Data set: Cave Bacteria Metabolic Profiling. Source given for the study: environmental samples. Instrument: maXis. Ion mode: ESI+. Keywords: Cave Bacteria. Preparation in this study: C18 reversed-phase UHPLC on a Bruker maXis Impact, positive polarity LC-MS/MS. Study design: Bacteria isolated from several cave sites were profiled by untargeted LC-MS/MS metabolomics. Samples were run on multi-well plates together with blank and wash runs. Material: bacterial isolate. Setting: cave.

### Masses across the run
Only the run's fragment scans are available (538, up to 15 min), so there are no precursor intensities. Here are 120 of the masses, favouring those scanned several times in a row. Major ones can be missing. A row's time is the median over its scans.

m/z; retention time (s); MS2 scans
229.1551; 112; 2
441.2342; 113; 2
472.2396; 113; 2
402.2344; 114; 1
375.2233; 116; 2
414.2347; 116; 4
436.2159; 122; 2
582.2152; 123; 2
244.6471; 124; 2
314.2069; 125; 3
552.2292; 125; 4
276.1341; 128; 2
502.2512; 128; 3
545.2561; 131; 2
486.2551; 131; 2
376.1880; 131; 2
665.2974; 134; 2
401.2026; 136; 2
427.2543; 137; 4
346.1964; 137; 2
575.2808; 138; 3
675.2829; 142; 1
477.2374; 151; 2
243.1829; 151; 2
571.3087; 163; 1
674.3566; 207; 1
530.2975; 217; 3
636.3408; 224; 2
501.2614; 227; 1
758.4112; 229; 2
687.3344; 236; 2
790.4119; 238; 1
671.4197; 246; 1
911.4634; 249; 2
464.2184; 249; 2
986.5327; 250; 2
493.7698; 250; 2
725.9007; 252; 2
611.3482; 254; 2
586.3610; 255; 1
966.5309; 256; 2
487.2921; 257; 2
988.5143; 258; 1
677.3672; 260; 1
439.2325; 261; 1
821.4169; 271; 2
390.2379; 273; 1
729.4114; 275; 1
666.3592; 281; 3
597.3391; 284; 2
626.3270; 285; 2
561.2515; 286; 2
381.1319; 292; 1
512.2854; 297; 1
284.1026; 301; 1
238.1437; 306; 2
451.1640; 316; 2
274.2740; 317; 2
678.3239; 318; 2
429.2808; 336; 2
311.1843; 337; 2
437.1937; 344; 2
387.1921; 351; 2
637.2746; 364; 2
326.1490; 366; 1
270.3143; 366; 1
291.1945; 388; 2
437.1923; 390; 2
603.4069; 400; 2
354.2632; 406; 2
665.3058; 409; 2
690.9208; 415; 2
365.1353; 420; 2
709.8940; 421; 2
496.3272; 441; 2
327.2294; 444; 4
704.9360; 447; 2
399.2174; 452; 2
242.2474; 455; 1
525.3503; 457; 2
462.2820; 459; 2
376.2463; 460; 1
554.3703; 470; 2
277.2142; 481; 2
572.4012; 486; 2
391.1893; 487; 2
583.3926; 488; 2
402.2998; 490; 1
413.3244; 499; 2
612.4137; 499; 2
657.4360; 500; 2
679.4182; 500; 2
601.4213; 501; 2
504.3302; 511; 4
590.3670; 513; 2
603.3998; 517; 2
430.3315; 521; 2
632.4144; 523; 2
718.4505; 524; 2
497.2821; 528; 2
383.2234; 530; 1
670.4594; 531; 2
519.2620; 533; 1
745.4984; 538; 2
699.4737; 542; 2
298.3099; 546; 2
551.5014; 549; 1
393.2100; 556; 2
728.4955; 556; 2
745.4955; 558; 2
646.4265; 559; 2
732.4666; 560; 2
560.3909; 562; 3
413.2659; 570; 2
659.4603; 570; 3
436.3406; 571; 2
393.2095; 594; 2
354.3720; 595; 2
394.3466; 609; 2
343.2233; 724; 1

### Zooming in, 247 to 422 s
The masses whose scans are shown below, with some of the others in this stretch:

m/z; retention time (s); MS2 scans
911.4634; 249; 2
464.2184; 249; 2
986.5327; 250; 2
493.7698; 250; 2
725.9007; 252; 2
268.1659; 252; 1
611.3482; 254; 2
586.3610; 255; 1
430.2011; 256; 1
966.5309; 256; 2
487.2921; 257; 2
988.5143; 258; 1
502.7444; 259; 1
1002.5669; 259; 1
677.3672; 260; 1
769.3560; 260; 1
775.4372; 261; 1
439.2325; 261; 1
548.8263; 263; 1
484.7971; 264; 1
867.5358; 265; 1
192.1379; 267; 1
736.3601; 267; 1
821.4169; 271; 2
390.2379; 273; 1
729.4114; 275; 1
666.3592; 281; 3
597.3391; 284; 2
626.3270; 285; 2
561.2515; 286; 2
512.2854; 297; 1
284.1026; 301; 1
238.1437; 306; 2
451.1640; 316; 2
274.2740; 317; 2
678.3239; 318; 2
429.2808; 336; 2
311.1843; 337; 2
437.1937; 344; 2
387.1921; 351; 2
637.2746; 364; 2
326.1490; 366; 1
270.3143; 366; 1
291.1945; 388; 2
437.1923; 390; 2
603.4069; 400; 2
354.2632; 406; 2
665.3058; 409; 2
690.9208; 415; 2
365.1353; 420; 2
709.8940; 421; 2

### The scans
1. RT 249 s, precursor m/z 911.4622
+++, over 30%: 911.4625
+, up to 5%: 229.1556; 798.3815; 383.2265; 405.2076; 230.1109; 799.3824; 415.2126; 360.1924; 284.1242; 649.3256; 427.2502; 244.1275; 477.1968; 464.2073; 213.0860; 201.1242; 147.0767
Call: Likely formula C46H64N8O10 ([M+Na]+, ion C46H64N8NaO10+). Estimated probability 0.90. Class: Carboxylic acids and derivatives. Another ion of the same compound would help confirm this.

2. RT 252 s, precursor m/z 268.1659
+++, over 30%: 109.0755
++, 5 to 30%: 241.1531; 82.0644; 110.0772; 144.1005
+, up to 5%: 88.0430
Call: Likely formula C13H21N3O3 ([M+H]+, ion C13H22N3O3+). Estimated probability 0.78.
Fragment ions:
  241.1531 = C12H21N2O3+
  144.1005 = C7H14NO2+
  109.0755 = C6H9N2+
  82.0644 = C5H8N+

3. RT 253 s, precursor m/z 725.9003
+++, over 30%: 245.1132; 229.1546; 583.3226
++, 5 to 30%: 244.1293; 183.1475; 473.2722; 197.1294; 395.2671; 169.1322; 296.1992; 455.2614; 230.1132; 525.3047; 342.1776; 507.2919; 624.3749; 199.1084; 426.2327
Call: Unassigned.

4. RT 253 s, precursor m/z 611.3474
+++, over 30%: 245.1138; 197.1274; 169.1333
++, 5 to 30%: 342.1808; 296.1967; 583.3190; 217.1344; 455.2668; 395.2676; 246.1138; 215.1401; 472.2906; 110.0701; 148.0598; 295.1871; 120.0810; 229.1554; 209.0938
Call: Losses from the precursor: C2H4 to 583.3190.

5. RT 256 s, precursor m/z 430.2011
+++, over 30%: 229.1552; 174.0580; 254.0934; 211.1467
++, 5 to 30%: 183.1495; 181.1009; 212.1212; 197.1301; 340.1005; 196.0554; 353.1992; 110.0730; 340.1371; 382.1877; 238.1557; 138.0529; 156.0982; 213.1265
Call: Best ion formula, uncertain: C19H32N3O6S+. A better scan would help confirm this. Estimated probability 0.71.
Fragment ions:
  238.1557 = C12H20N3O2+
  229.1552 = C11H21N2O3+
  213.1265 = C15H17O+
  212.1212 = C10H18N3S+
  197.1301 = C10H17N2O2+
  183.1495 = C10H19N2O+
  174.0580 = C7H12NO2S+

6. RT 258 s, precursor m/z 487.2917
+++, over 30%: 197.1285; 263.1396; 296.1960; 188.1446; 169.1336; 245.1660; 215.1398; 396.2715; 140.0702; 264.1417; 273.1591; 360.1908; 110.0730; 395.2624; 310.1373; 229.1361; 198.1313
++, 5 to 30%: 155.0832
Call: Likely formula C26H38N4O5 ([M+H]+, ion C26H39N4O5+). A better scan would help confirm this. Estimated probability 0.73.
Fragment ions:
  395.2624 = C20H35N4O4+
  360.1908 = C19H26N3O4+
  310.1373 = C14H20N3O5+
  296.1960 = C15H26N3O3+
  263.1396 = C14H19N2O3+
  245.1660 = C15H21N2O+
  229.1361 = C14H17N2O+
  215.1398 = C10H19N2O3+
  197.1285 = C10H17N2O2+
  188.1446 = C13H18N+
  169.1336 = C9H17N2O+
  155.0832 = C7H11N2O2+
  140.0702 = C7H10NO2+

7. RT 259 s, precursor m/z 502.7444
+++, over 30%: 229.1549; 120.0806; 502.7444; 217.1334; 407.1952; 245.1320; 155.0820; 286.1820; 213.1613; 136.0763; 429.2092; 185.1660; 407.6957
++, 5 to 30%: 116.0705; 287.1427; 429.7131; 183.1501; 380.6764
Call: Low-mass fragments fit 116.0705 C5H10NO2+.

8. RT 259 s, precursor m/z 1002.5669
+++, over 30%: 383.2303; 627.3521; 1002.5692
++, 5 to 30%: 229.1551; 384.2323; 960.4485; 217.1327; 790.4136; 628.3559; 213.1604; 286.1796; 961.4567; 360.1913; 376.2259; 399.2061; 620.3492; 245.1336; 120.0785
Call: Likely formula C52H75N9O11 ([M+H]+, ion C52H76N9O11+). Estimated probability 0.86.
Fragment ions:
  1002.5692 = precursor
  229.1551 = C11H21N2O3+
  217.1327 = C13H17N2O+
  213.1604 = C11H21N2O2+

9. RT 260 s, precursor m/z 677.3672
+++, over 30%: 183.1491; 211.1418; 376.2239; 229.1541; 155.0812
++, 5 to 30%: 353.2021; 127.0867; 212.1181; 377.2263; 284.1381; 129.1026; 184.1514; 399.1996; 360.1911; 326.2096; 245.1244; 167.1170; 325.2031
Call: Likely formula C36H48N6O7 ([M+H]+, ion C36H49N6O7+). A better scan would help confirm this. Estimated probability 0.85.
Fragment ions:
  245.1244 = C9H17N4O4+
  229.1541 = C11H21N2O3+
  212.1181 = C13H14N3+
  183.1491 = C10H19N2O+
  167.1170 = C9H15N2O+
  155.0812 = C7H11N2O2+
  129.1026 = C6H13N2O+
  127.0867 = C6H11N2O+

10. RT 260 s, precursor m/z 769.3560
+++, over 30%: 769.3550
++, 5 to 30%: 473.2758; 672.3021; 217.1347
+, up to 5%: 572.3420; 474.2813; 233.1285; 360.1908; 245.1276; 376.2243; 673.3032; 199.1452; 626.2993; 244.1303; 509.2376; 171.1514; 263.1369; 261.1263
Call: Likely formula C39H50N6O9 ([M+Na]+, ion C39H50N6NaO9+). Another ion of the same compound would help confirm this. Estimated probability 0.86.
Fragment ions:
  769.3550 = precursor
  217.1347 = C13H17N2O+

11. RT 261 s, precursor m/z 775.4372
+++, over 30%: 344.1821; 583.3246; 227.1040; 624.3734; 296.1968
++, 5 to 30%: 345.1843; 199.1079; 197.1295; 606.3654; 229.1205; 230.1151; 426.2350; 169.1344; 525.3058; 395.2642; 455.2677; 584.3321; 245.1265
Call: Ion formula C40H60N6NaO8+; adduct and structure open. Another ion of the same compound would help confirm this. Estimated probability 0.93.
Fragment ions:
  169.1344 = C9H17N2O+

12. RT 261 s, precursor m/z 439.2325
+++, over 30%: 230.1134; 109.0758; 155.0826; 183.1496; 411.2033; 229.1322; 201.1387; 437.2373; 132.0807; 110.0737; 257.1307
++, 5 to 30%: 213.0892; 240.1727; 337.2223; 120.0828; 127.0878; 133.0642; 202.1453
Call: Losses from the precursor: C2H4 to 411.2033.

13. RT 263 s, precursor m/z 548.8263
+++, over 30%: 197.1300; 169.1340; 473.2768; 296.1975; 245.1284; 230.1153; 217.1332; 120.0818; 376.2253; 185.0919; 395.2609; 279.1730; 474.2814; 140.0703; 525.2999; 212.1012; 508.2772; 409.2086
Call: Unassigned.

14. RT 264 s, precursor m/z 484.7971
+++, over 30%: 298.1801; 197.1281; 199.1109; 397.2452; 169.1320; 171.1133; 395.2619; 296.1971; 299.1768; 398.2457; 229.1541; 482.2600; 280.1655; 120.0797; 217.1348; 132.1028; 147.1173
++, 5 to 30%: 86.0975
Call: Low-mass fragments fit 86.0975 C5H12N+.

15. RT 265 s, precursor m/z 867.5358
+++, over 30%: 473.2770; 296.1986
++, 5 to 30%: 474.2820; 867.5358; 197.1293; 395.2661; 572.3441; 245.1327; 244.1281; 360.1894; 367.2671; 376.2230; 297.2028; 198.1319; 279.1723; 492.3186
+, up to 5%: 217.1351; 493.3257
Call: Likely formula C45H70N8O9 ([M+H]+, ion C45H71N8O9+). Estimated probability 0.79.
Fragment ions:
  867.5358 = precursor
  217.1351 = C13H17N2O+
  197.1293 = C10H17N2O2+

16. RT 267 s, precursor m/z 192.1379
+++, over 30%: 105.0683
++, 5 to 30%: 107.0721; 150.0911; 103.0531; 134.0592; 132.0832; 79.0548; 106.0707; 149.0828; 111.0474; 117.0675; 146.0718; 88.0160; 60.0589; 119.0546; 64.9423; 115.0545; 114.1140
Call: Likely formula C12H17NO ([M+H]+, ion C12H18NO+). Estimated probability 0.80.
Possible structures for C12H17NO [M+H]+ (probability):
  N-Phenethylisobutyramide, CC(C)C(=O)NCCc1ccccc1 0.07
  schleiferon A, CC(=O)C(C)NCCc1ccccc1 0.04
  none of these 0.89
Fragment ions:
  150.0911 = C9H12NO+
  134.0592 = C8H8NO+
  115.0545 = C9H7+
  105.0683 = C8H9+
  103.0531 = C8H7+
  79.0548 = C6H7+

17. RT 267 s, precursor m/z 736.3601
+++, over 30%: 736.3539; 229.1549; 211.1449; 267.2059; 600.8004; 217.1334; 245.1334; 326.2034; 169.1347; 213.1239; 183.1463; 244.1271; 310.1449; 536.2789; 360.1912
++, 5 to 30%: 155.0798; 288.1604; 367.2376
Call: Likely formula C38H49N5O10 ([M+H]+, ion C38H50N5O10+). A better scan would help confirm this. Estimated probability 0.75.
Fragment ions:
  736.3539 = precursor
  326.2034 = C11H28N5O6+
  310.1449 = C19H20NO3+
  288.1604 = C17H22NO3+
  245.1334 = C19H17+
  229.1549 = C11H21N2O3+
  217.1334 = C13H17N2O+
  213.1239 = C10H17N2O3+
  211.1449 = C11H19N2O2+
  169.1347 = C9H17N2O+

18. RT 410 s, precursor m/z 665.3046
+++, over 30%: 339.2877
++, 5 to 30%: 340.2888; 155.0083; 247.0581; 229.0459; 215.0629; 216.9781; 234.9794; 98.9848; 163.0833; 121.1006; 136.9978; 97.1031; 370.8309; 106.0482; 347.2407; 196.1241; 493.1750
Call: Low-mass fragments fit 106.0482 C3H8NO3+, 97.1031 C7H13+.

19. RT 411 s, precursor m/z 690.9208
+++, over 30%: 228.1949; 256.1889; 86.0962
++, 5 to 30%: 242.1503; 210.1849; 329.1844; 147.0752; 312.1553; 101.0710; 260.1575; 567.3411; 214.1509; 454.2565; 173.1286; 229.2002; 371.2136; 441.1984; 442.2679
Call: Low-mass fragments fit 147.0752 C5H11N2O3+, 101.0710 C4H9N2O+, 86.0962 C5H12N+.

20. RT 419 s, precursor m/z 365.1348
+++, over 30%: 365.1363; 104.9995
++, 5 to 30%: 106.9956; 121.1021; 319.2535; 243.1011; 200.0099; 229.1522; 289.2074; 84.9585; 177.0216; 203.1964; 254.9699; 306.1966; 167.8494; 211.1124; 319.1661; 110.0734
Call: Low-mass fragments fit 121.1021 C9H13+.

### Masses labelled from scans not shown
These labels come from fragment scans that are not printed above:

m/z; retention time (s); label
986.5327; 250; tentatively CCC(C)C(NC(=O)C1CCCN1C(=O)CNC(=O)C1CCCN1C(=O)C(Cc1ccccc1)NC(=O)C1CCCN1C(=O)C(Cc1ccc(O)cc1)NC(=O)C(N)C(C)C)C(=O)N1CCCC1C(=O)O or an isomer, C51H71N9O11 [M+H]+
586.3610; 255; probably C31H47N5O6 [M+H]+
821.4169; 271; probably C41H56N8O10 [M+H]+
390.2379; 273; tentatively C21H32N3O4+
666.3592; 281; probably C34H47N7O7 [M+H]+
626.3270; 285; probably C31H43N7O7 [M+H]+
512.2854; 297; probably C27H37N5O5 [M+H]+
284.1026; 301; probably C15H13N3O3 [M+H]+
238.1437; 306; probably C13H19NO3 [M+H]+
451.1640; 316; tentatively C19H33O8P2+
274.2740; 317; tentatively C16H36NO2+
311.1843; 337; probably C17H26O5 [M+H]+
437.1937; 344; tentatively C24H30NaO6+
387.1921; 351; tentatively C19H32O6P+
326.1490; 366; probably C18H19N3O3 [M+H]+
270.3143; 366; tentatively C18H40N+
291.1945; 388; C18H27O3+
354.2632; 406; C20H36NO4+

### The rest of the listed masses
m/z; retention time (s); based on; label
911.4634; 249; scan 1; probably C46H64N8O10 [M+Na]+
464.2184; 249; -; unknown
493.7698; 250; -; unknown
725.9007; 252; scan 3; unknown
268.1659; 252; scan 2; probably C13H21N3O3 [M+H]+
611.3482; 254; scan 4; unknown
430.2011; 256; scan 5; tentatively C19H32N3O6S+
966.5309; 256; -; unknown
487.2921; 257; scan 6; probably C26H38N4O5 [M+H]+
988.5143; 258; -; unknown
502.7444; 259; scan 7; unknown
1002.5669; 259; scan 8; probably C52H75N9O11 [M+H]+
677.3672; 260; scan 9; probably C36H48N6O7 [M+H]+
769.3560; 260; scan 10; probably C39H50N6O9 [M+Na]+
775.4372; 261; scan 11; probably C40H60N6NaO8+
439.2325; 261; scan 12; unknown
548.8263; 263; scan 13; unknown
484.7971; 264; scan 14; unknown
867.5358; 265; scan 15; probably C45H70N8O9 [M+H]+
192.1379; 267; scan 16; probably C12H17NO [M+H]+
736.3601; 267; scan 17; probably C38H49N5O10 [M+H]+
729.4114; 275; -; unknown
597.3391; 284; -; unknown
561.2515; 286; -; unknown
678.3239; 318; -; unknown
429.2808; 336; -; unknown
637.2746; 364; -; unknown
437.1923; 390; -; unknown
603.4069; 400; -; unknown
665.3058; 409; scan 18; unknown
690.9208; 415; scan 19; unknown
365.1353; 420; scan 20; unknown
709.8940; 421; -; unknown